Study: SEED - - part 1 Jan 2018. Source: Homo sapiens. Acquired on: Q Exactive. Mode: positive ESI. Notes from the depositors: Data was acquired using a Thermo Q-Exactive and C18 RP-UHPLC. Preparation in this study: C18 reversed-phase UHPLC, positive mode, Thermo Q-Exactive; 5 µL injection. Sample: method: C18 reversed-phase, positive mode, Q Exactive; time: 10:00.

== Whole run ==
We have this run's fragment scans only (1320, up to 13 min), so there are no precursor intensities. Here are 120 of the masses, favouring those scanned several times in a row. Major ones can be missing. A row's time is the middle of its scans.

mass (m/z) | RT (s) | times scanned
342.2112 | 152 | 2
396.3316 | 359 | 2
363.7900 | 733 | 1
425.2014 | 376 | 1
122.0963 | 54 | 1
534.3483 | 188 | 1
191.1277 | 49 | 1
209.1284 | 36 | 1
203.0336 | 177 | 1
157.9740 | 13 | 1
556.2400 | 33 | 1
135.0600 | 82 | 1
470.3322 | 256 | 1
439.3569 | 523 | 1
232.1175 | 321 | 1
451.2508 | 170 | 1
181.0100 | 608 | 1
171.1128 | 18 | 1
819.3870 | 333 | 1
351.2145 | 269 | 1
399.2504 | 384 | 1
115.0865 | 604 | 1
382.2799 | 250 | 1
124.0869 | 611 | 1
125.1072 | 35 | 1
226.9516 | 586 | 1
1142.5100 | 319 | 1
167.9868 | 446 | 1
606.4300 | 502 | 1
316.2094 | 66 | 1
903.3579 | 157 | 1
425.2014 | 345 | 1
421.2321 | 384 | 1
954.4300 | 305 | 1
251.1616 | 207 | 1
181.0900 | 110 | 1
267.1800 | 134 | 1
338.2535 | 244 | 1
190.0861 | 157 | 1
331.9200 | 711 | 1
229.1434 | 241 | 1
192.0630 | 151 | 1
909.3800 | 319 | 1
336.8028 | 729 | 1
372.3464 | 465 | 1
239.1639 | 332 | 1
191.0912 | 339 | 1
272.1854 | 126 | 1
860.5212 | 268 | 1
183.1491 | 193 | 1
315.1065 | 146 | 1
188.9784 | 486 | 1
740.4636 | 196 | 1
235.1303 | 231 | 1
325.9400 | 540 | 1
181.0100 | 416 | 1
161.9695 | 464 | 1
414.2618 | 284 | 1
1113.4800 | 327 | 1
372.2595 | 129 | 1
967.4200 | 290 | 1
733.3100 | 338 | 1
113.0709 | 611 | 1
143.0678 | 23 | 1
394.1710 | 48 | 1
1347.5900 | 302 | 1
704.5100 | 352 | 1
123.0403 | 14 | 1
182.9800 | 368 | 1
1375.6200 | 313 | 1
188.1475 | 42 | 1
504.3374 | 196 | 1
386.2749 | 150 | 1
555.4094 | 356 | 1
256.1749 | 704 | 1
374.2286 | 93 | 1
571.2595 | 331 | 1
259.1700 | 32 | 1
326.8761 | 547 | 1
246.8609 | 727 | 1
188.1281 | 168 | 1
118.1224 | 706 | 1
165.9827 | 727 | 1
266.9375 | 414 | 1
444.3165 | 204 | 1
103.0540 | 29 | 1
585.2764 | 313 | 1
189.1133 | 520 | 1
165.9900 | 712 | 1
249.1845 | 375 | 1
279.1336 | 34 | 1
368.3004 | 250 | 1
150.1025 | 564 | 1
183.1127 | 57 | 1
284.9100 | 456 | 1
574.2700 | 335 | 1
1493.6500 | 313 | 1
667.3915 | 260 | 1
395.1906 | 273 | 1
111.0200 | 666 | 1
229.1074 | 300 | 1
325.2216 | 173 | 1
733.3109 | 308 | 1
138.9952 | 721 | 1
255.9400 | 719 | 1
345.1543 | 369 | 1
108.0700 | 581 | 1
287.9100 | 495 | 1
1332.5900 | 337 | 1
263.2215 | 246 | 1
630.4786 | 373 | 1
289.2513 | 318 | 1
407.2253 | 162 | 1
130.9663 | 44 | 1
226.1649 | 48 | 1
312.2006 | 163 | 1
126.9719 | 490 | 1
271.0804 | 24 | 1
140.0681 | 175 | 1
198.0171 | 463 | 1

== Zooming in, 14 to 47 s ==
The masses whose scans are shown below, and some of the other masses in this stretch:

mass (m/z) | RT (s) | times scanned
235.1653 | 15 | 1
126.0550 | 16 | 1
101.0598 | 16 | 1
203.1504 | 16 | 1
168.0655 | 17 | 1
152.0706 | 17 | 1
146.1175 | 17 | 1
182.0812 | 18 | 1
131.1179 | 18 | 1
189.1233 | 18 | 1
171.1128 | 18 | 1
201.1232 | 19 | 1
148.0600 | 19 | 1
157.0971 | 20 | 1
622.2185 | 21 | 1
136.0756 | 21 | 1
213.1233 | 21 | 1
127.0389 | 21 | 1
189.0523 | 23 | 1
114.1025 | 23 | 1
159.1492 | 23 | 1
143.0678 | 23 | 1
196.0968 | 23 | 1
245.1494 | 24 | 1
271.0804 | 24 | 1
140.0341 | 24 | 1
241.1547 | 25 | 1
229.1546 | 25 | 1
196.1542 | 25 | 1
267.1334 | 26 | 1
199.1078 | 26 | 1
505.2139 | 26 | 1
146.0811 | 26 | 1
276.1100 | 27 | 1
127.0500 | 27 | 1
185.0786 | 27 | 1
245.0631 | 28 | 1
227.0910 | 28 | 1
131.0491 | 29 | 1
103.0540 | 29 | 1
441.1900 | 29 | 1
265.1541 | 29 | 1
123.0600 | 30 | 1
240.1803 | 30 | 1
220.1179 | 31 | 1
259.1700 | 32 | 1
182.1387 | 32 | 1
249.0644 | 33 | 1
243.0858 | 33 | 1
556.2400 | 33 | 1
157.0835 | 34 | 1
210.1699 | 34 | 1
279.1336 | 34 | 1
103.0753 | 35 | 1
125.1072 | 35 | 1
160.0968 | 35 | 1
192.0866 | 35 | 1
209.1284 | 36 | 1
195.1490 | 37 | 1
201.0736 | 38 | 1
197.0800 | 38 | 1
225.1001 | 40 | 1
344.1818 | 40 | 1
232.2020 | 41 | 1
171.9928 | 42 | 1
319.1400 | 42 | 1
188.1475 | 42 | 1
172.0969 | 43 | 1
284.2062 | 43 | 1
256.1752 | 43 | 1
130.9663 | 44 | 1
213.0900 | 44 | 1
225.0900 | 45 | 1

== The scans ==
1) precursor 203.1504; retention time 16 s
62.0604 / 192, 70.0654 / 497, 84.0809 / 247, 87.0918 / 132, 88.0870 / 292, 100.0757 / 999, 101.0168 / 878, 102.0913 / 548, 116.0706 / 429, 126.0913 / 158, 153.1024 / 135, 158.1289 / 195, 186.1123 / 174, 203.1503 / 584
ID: Ion C8H19N4O2+, likely [M+H]+ of C8H18N4O2; structure open. (p = 0.92). Likely class: Carboxylic acids and derivatives.
Annotated peaks:
- 203.1503 = C8H19N4O2+ precursor
- 158.1289 = C7H16N3O+ (CH3NO lost)
- 126.0913 = C7H12NO+ (CH7N3O lost)
- 116.0706 = C5H10NO2+ (C3H9N3 lost)
- 102.0913 = C5H12NO+ (C3H7N3O lost)
- 100.0757 = C5H10NO+ (C3H9N3O lost)
- 88.0870 = C3H10N3+ (C5H9NO2 lost)
- 87.0918 = C4H11N2+ (C4H8N2O2 lost)
- 84.0809 = C5H10N+ (C3H9N3O2 lost)
- 70.0654 = C4H8N+ (C4H11N3O2 lost)
- 62.0604 = C2H8NO+ (C6H11N3O lost)
Ranked candidates for C8H18N4O2 [M+H]+:
- Symmetric dimethylarginine, CN=C(NC)NCCCC(N)C(=O)O 0.27
- something else 0.73

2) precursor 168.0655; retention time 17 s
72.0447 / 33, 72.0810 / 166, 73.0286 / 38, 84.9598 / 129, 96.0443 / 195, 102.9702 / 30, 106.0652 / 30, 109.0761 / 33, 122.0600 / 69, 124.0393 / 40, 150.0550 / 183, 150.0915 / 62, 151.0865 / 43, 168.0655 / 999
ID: Tentative composition C8H10NO3+. (p = 0.62).
Annotated peaks:
- 168.0655 = C8H10NO3+ precursor
- 150.0550 = C8H8NO2+ (H2O lost)
- 124.0393 = C6H6NO2+ (C2H4O lost)
- 122.0600 = C7H8NO+ (CH2O2 lost)
- 106.0652 = C7H8N+ (CH2O3 lost)
- 96.0443 = C5H6NO+ (C3H4O2 lost)
- 73.0286 = C3H5O2+ (C5H5NO lost)
- 72.0447 = C3H6NO+ (C5H4O2 lost)

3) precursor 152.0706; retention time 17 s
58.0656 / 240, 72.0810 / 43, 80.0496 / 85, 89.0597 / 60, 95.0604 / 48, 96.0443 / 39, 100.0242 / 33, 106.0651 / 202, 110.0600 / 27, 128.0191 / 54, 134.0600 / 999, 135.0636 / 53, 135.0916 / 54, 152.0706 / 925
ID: Ion formula C8H10NO2+; adduct and structure open. (p = 1.00).
Annotated peaks:
- 152.0706 = C8H10NO2+ precursor
- 134.0600 = C8H8NO+ (H2O lost)
- 106.0651 = C7H8N+ (CH2O2 lost)
- 80.0496 = C5H6N+ (C3H4O2 lost)

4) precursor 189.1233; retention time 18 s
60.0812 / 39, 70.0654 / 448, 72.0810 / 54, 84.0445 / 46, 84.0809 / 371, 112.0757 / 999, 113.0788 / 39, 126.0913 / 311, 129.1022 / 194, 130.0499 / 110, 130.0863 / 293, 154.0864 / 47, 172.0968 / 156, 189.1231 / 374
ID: Ion C8H17N2O3+, likely [M+H]+ of C8H16N2O3; structure open. (p = 0.92).
Annotated peaks:
- 189.1231 = C8H17N2O3+ precursor
- 172.0968 = C8H14NO3+ (NH3 lost)
- 154.0864 = C8H12NO2+ (H2O + NH3 lost)
- 130.0863 = C6H12NO2+ (C2H5NO lost)
- 130.0499 = C5H8NO3+ (C3H9N lost)
- 129.1022 = C6H13N2O+ (C2H4O2 lost)
- 126.0913 = C7H12NO+ (CH5NO2 lost)
- 112.0757 = C6H10NO+ (C2H7NO2 lost)
- 84.0809 = C5H10N+ (C3H7NO3 lost)
- 84.0445 = C4H6NO+ (C4H11NO2 lost)
- 72.0810 = C4H10N+ (C4H7NO3 lost)
- 70.0654 = C4H8N+ (C4H9NO3 lost)
Ranked candidates for C8H16N2O3 [M+H]+:
- CC(=O)NCCCC(N)CC(=O)O 0.30
- N-alpha-acetyllysine, CC(=O)NC(CCCCN)C(=O)O 0.11
- something else 0.59

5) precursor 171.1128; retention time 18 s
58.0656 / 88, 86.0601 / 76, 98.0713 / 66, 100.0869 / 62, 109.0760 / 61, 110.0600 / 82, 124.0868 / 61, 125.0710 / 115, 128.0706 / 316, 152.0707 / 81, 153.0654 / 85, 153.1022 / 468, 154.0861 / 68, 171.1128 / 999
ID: Ion formula C8H15N2O2+; adduct and structure open. (p = 1.00).
Annotated peaks:
- 171.1128 = C8H15N2O2+ precursor
- 154.0861 = C8H12NO2+ (NH3 lost)
- 153.1022 = C8H13N2O+ (H2O lost)
- 128.0706 = C6H10NO2+ (C2H5N lost)
- 125.0710 = C6H9N2O+ (C2H6O lost)
- 110.0600 = C6H8NO+ (C2H7NO lost)
- 109.0760 = C6H9N2+ (C2H6O2 lost)
- 86.0601 = C4H8NO+ (C4H7NO lost)
- 58.0656 = C3H8N+ (C5H7NO2 lost)

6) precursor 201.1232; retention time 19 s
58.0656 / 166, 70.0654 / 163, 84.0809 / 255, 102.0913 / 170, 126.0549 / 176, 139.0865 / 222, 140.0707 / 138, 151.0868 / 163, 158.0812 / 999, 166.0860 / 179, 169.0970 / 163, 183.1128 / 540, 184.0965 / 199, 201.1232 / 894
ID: Ion formula C9H17N2O3+; adduct and structure open. (p = 0.96).
Annotated peaks:
- 201.1232 = C9H17N2O3+ precursor
- 184.0965 = C9H14NO3+ (NH3 lost)
- 183.1128 = C9H15N2O2+ (H2O lost)
- 169.0970 = C8H13N2O2+ (CH4O lost)
- 166.0860 = C9H12NO2+ (H2O + NH3 lost)
- 158.0812 = C7H12NO3+ (C2H5N lost)
- 151.0868 = C8H11N2O+
- 140.0707 = C7H10NO2+ (C2H7NO lost)
- 139.0865 = C7H11N2O+ (C2H6O2 lost)
- 126.0549 = C6H8NO2+ (C3H9NO lost)
- 102.0913 = C5H12NO+ (C4H5NO2 lost)
- 84.0809 = C5H10N+ (C4H7NO3 lost)
- 70.0654 = C4H8N+ (C5H9NO3 lost)
- 58.0656 = C3H8N+ (C6H9NO3 lost)

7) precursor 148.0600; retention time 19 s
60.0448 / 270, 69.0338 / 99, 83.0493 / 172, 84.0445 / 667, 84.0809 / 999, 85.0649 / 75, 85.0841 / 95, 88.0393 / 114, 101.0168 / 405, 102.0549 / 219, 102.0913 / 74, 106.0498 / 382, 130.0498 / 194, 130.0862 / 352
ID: Tentative composition C5H10NO4+.

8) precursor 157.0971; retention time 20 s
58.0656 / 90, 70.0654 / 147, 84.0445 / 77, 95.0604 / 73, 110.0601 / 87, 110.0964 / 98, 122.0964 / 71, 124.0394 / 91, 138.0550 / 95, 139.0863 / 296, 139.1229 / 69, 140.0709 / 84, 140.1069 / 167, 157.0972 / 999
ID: Ion C7H13N2O2+, likely [M+H]+ of C7H12N2O2; structure open. (p = 0.77).
Annotated peaks:
- 157.0972 = C7H13N2O2+ precursor
- 140.0709 = C7H10NO2+ (NH3 lost)
- 139.0863 = C7H11N2O+ (H2O lost)
- 110.0601 = C6H8NO+ (CH5NO lost)
- 95.0604 = C5H7N2+ (C2H6O2 lost)
- 84.0445 = C4H6NO+ (C3H7NO lost)
- 70.0654 = C4H8N+ (C3H5NO2 lost)
- 58.0656 = C3H8N+ (C4H5NO2 lost)

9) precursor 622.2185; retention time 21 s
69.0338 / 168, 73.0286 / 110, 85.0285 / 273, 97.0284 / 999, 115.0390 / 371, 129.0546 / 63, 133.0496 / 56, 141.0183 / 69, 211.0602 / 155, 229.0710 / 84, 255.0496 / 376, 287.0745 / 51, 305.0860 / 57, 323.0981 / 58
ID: Ion C22H40NO19+, likely [M+NH4]+ of C22H36O19; structure open. (p = 0.96).
Annotated peaks:
- 323.0981 = C12H19O10+
- 305.0860 = C12H17O9+
- 255.0496 = C11H11O7+
- 229.0710 = C10H13O6+
- 211.0602 = C10H11O5+
- 141.0183 = C6H5O4+
- 133.0496 = C5H9O4+
- 129.0546 = C6H9O3+
- 115.0390 = C5H7O3+
- 97.0284 = C5H5O2+
- 85.0285 = C4H5O2+
- 73.0286 = C3H5O2+
- 69.0338 = C4H5O+

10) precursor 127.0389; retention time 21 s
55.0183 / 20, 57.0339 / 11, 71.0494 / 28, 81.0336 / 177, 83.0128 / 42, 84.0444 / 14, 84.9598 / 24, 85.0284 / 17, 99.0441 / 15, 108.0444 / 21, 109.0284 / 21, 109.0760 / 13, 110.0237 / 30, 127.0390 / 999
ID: Ion formula C6H7O3+; adduct and structure open. (p = 1.00).
Annotated peaks:
- 127.0390 = C6H7O3+ precursor
- 109.0284 = C6H5O2+ (H2O lost)
- 99.0441 = C5H7O2+ (CO lost)
- 85.0284 = C4H5O2+ (C2H2O lost)
- 83.0128 = C4H3O2+ (C2H4O lost)
- 81.0336 = C5H5O+ (CH2O2 lost)
- 71.0494 = C4H7O+ (C2O2 lost)
- 57.0339 = C3H5O+ (C3H2O2 lost)
- 55.0183 = C3H3O+ (C3H4O2 lost)

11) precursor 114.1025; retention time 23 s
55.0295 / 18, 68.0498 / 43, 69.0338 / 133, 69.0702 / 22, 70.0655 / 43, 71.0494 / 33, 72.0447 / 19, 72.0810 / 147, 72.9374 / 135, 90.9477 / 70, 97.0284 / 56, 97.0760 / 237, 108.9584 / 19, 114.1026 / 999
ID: Ion formula C5H12N3+; adduct and structure open. This ion alone may not settle the call. (p = 0.97).
Annotated peaks:
- 114.1026 = C5H12N3+ precursor
- 97.0760 = C5H9N2+ (NH3 lost)
- 72.0810 = C4H10N+ (CH2N2 lost)
- 70.0655 = C4H8N+ (CH4N2 lost)
- 68.0498 = C4H6N+ (CH6N2 lost)
- 55.0295 = C2H3N2+ (C3H9N lost)

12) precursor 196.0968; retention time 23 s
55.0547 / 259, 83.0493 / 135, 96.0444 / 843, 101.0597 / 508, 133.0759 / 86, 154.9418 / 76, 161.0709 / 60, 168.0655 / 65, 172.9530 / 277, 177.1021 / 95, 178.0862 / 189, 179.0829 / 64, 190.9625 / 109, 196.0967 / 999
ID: Ion formula C10H14NO3+; adduct and structure open. (p = 0.99).
Annotated peaks:
- 196.0967 = C10H14NO3+ precursor
- 178.0862 = C10H12NO2+ (H2O lost)
- 168.0655 = C8H10NO3+ (C2H4 lost)
- 101.0597 = C5H9O2+ (C5H5NO lost)
- 96.0444 = C5H6NO+ (C5H8O2 lost)
- 83.0493 = C5H7O+ (C5H7NO2 lost)
- 55.0547 = C4H7+ (C6H7NO3 lost)

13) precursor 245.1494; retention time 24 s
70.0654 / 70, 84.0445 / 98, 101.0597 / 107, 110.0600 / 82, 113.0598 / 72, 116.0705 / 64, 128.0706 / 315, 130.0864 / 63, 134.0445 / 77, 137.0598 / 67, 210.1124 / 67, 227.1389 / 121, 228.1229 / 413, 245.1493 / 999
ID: Ion formula C11H21N2O4+; adduct and structure open. (p = 0.99).
Annotated peaks:
- 245.1493 = C11H21N2O4+ precursor
- 228.1229 = C11H18NO4+ (NH3 lost)
- 227.1389 = C11H19N2O3+ (H2O lost)
- 210.1124 = C11H16NO3+ (H2O + NH3 lost)
- 137.0598 = C8H9O2+
- 134.0445 = C4H8NO4+ (C7H13N lost)
- 130.0864 = C6H12NO2+ (C5H9NO2 lost)
- 128.0706 = C6H10NO2+ (C5H11NO2 lost)
- 116.0705 = C5H10NO2+ (C6H11NO2 lost)
- 113.0598 = C6H9O2+ (C5H12N2O2 lost)
- 110.0600 = C6H8NO+ (C5H13NO3 lost)
- 101.0597 = C5H9O2+ (C6H12N2O2 lost)
- 84.0445 = C4H6NO+ (C7H15NO3 lost)
- 70.0654 = C4H8N+ (C7H13NO4 lost)

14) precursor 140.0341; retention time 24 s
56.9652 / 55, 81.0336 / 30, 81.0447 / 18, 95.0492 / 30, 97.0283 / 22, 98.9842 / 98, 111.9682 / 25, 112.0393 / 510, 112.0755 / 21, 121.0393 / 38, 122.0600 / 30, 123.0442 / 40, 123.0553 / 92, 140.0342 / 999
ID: Ion C6H6NO3+, likely [M+H]+ of C6H5NO3; structure open. (p = 0.90).
Annotated peaks:
- 140.0342 = C6H6NO3+ precursor
- 112.0393 = C5H6NO2+ (CO lost)
- 97.0283 = C5H5O2+ (HNCO lost)
- 81.0336 = C5H5O+ (CHNO2 lost)

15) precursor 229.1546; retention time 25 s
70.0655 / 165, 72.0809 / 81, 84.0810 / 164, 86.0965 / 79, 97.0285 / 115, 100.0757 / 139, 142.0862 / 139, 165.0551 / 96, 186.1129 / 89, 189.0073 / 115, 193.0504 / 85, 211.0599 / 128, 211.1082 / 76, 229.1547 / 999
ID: Ion C11H21N2O3+, likely [M+H]+ of C11H20N2O3; structure open. (p = 0.83).
Annotated peaks:
- 229.1547 = C11H21N2O3+ precursor
- 186.1129 = C9H16NO3+ (C2H5N lost)
- 142.0862 = C7H12NO2+ (C4H9NO lost)
- 100.0757 = C5H10NO+ (C6H11NO2 lost)
- 97.0285 = C5H5O2+ (C6H16N2O lost)
- 86.0965 = C5H12N+ (C6H9NO3 lost)
- 84.0810 = C5H10N+ (C6H11NO3 lost)
- 72.0809 = C4H10N+ (C7H11NO3 lost)
- 70.0655 = C4H8N+ (C7H13NO3 lost)

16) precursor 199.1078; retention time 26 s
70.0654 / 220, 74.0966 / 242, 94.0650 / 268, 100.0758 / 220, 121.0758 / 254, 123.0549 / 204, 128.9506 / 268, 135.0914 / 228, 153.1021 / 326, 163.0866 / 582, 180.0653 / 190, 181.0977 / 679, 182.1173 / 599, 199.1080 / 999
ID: Ion formula C9H15N2O3+; adduct and structure open. (p = 0.99).
Annotated peaks:
- 199.1080 = C9H15N2O3+ precursor
- 181.0977 = C9H13N2O2+ (H2O lost)
- 163.0866 = C9H11N2O+ (2 H2O lost)
- 153.1021 = C8H13N2O+ (CH2O2 lost)
- 135.0914 = C8H11N2+ (CH2O2 + H2O lost)
- 123.0549 = C6H7N2O+ (C3H8O2 lost)
- 121.0758 = C7H9N2+ (C2H6O3 lost)
- 100.0758 = C5H10NO+ (C4H5NO2 lost)
- 94.0650 = C6H8N+ (C3H7NO3 lost)
- 74.0966 = C4H12N+ (C5H3NO3 lost)
- 70.0654 = C4H8N+ (C5H7NO3 lost)

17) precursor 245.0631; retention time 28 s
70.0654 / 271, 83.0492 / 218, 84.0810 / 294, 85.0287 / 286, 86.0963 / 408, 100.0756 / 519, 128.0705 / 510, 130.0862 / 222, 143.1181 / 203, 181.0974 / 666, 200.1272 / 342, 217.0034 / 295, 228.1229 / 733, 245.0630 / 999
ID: By mass alone: 85.0287 C4H5O2+, 83.0492 C5H7O+, 70.0654 C4H8N+. Commonly read as 70.0654 (proline immonium), though other structures fit. Formula: undetermined. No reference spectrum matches.

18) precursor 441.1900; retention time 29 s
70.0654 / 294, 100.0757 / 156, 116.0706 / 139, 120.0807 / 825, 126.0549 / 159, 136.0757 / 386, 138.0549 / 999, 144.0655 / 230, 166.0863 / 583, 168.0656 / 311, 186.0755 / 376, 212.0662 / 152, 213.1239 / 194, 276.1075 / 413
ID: By mass alone: 168.0656 C8H10NO3+, 166.0863 C9H12NO2+, 144.0655 C6H10NO3+, 138.0549 C7H8NO2+, 136.0757 C8H10NO+, 126.0549 C6H8NO2+, 120.0807 C8H10N+, 116.0706 C5H10NO2+, 100.0757 C5H10NO+, 70.0654 C4H8N+. Commonly read as 136.0757 (tyrosine immonium), 120.0807 (phenylalanine immonium), 70.0654 (proline immonium), though other structures fit. Formula: undetermined. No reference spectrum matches.

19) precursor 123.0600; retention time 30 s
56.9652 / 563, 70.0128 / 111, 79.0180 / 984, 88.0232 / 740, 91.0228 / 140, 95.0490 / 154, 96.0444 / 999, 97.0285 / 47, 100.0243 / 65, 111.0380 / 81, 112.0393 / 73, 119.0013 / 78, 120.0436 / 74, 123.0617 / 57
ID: Mass differences fit H2O + NH3 to 88.0232. Formula: undetermined. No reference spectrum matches.

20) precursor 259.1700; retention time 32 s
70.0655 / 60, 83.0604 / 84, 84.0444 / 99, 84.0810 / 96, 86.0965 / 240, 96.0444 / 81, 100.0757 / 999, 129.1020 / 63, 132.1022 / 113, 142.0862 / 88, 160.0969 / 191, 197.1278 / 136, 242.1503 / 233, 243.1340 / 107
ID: By mass alone: 86.0965 C5H12N+, 84.0810 C5H10N+, 83.0604 C4H7N2+, 70.0655 C4H8N+. Commonly read as 86.0965 (leucine or isoleucine immonium), though other structures fit. Formula: undetermined. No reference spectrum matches.

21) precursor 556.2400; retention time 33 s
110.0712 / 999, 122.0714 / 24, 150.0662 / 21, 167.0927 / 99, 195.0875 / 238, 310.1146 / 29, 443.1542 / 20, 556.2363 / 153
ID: By mass alone: 167.0927 C7H11N4O+, 110.0712 C5H8N3+. Commonly read as 110.0712 (histidine immonium), though other structures fit. Ranked ion formulas (unconfirmed): C27H34N5O8+ 0.11. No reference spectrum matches.

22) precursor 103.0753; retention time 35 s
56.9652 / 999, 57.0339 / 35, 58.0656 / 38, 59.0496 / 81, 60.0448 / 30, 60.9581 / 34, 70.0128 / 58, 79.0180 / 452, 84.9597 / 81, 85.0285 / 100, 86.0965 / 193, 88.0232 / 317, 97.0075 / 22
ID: By mass alone: 59.0496 C3H7O+. Formula: undetermined. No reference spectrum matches.

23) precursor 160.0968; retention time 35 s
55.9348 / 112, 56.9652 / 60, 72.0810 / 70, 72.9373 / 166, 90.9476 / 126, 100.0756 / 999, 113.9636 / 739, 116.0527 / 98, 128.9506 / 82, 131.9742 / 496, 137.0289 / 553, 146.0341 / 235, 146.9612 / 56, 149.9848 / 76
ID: Ion C7H14NO3+, likely [M+H]+ of C7H13NO3; structure open. Some main peaks are unassigned, so the spectrum may be mixed.

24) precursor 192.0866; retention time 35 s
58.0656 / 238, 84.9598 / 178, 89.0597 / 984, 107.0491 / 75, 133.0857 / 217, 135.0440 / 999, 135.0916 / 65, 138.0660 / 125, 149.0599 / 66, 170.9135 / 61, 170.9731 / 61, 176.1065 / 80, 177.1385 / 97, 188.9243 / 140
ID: Tentative composition C7H14NO5+. Some main peaks are unassigned, so the spectrum may be mixed.

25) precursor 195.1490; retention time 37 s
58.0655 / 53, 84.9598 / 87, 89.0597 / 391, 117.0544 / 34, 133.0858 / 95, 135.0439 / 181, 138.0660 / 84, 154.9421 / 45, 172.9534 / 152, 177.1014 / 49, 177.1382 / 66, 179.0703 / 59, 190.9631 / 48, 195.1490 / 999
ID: Tentative composition C11H19N2O+. This ion alone may not settle the call.

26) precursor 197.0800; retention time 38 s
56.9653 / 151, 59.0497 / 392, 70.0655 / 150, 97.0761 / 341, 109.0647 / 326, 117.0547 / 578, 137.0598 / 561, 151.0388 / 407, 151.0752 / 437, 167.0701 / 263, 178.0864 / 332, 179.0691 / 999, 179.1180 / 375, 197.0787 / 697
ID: Mass differences fit H2O to 179.0691, CH2O2 to 151.0752, C2H6O to 151.0388, C2H4O2 to 137.0598. By mass alone: 137.0598 C8H9O2+, 117.0547 C5H9O3+, 109.0647 C7H9O+. Formula: undetermined. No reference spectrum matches.

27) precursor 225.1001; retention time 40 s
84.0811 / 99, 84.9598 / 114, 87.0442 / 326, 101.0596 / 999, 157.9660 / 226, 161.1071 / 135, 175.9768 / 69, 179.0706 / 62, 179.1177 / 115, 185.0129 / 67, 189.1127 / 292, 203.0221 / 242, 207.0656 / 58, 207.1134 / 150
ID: By mass alone: 161.1071 C10H13N2+, 101.0596 C5H9O2+, 87.0442 C4H7O2+, 84.0811 C5H10N+. Formula: undetermined. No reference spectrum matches.

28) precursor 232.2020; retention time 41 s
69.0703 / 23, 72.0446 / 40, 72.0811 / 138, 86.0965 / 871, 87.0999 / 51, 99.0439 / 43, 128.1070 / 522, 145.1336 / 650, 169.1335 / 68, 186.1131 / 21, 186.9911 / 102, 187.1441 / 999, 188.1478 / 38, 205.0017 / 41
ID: Ion C11H26N3O2+, likely [M+NH4]+ of C11H22N2O2; structure open. (p = 0.89). Likely class: Carboxylic acids and derivatives.
Annotated peaks:
- 187.1441 = C9H19N2O2+ (C2H7N lost)
- 169.1335 = C9H17N2O+
- 145.1336 = C7H17N2O+ (C4H9NO lost)
- 128.1070 = C7H14NO+ (C4H12N2O lost)
- 99.0439 = C5H7O2+
- 86.0965 = C5H12N+ (C6H14N2O2 lost)
- 72.0811 = C4H10N+ (C7H16N2O2 lost)
- 72.0446 = C3H6NO+ (C8H20N2O lost)

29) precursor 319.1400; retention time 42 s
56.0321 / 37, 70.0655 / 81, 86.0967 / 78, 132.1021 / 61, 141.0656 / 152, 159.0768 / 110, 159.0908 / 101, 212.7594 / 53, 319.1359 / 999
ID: By mass alone: 159.0768 C6H11N2O3+, 141.0656 C6H9N2O2+, 132.1021 C6H14NO2+, 86.0967 C5H12N+, 70.0655 C4H8N+. Commonly read as 86.0967 (leucine or isoleucine immonium), 70.0655 (proline immonium), though other structures fit. Formula: undetermined. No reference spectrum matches.

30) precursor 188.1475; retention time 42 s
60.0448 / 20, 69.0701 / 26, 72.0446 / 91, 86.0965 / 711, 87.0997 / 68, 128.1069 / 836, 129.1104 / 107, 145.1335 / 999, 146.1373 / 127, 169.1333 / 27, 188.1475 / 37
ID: C9H18N2O2, seen as [M+H]+; assigned to N-(5-acetamidopentyl)acetamide, CC(=O)NCCCCCNC(C)=O. (p = 0.93) Likely class: Carboxylic acids and derivatives. The selected precursor is its M+1 isotope peak.

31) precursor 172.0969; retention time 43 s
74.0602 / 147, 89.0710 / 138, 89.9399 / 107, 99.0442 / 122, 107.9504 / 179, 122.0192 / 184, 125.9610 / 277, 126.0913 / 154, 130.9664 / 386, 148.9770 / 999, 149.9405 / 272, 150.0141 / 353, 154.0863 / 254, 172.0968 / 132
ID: Ion C8H14NO3+, likely [M+H]+ of C8H13NO3; structure open. Some main peaks are unassigned, so the spectrum may be mixed.

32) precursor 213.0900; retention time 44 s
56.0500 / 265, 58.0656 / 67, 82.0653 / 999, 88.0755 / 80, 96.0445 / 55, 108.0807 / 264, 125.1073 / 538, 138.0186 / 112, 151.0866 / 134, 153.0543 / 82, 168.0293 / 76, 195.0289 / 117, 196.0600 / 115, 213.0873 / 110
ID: Ranked ion formulas (unconfirmed): C9H14ClN4+ 0.65. The first would be C9H13ClN4 as [M+H]+. Assuming C9H14ClN4+: assigned ions: 125.1073 C7H13N2+, 108.0807 C7H10N+, 82.0653 C5H8N+, 58.0656 C3H8N+, 56.0500 C3H6N+. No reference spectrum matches.

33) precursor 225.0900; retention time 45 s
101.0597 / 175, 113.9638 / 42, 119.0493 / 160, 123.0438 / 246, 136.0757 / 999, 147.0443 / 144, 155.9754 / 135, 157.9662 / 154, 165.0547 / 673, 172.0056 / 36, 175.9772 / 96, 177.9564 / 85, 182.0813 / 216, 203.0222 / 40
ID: By mass alone: 123.0438 C7H7O2+, 101.0597 C5H9O2+. Formula: undetermined. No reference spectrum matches.

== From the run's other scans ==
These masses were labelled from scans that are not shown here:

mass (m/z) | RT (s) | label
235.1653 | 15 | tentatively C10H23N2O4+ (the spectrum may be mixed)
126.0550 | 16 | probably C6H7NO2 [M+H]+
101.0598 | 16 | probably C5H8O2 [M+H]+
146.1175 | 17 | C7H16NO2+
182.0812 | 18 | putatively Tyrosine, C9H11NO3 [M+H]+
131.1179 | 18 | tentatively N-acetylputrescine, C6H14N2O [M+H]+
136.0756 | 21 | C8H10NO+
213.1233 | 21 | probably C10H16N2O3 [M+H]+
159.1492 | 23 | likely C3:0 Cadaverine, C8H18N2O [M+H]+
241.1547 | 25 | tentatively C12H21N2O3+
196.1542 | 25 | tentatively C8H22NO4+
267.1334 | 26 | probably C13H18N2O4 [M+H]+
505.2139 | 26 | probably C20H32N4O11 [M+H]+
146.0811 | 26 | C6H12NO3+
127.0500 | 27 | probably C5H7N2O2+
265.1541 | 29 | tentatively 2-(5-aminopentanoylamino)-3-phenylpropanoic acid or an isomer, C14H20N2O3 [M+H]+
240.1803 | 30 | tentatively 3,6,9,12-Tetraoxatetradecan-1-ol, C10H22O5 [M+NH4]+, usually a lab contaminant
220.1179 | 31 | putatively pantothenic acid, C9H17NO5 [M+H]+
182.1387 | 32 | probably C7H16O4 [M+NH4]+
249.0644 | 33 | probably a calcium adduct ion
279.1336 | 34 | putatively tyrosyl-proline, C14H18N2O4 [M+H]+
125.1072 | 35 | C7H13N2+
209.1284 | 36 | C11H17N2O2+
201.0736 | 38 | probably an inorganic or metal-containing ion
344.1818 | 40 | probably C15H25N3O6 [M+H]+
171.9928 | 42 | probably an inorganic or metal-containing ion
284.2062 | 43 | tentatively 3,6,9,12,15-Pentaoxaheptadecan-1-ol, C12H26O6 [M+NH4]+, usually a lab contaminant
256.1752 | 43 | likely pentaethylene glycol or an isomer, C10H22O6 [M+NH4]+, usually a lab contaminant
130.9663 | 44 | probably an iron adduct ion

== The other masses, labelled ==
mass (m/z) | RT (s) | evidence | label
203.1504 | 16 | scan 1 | probably C8H18N4O2 [M+H]+
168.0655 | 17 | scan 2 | tentatively C8H10NO3+
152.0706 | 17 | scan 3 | C8H10NO2+
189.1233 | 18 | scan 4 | probably C8H16N2O3 [M+H]+
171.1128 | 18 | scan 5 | C8H15N2O2+
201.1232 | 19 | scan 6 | C9H17N2O3+
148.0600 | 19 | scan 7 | tentatively C5H10NO4+
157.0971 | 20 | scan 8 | probably C7H12N2O2 [M+H]+
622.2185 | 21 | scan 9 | probably C22H36O19 [M+NH4]+
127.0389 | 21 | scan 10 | C6H7O3+
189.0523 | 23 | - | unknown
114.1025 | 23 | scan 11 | probably C5H12N3+
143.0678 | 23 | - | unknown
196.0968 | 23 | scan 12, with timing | probably [M+H-NH3]+ of the molecule that gives 213.1233 (C10H16N2O3)
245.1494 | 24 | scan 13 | C11H21N2O4+
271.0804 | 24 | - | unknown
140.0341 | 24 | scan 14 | probably C6H5NO3 [M+H]+
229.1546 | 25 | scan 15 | probably C11H20N2O3 [M+H]+
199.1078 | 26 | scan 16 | C9H15N2O3+
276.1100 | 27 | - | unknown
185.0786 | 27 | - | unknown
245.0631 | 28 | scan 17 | unknown
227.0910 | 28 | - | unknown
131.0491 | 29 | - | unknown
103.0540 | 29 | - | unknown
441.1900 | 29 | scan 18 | unknown
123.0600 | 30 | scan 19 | unknown
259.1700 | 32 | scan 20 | unknown
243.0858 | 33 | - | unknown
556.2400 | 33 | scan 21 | unknown
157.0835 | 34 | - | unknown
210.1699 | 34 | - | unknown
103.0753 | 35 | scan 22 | unknown
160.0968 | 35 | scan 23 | probably C7H13NO3 [M+H]+ (the spectrum may be mixed)
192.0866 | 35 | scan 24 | tentatively C7H14NO5+ (the spectrum may be mixed)
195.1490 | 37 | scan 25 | tentatively C11H19N2O+
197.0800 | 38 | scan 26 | unknown
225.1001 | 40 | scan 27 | unknown
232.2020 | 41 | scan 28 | probably C11H22N2O2 [M+NH4]+
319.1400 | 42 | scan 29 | unknown
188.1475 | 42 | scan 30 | perhaps an isotope peak of C9H19N2O2+
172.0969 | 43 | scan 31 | probably C8H13NO3 [M+H]+ (the spectrum may be mixed)
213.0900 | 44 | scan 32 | unknown
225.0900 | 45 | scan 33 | unknown

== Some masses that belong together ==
- At 21 s, 2 masses probably come from one molecule, C10H16N2O3: 213.1233 [M+H]+ and 196.0968 [M+H-NH3]+.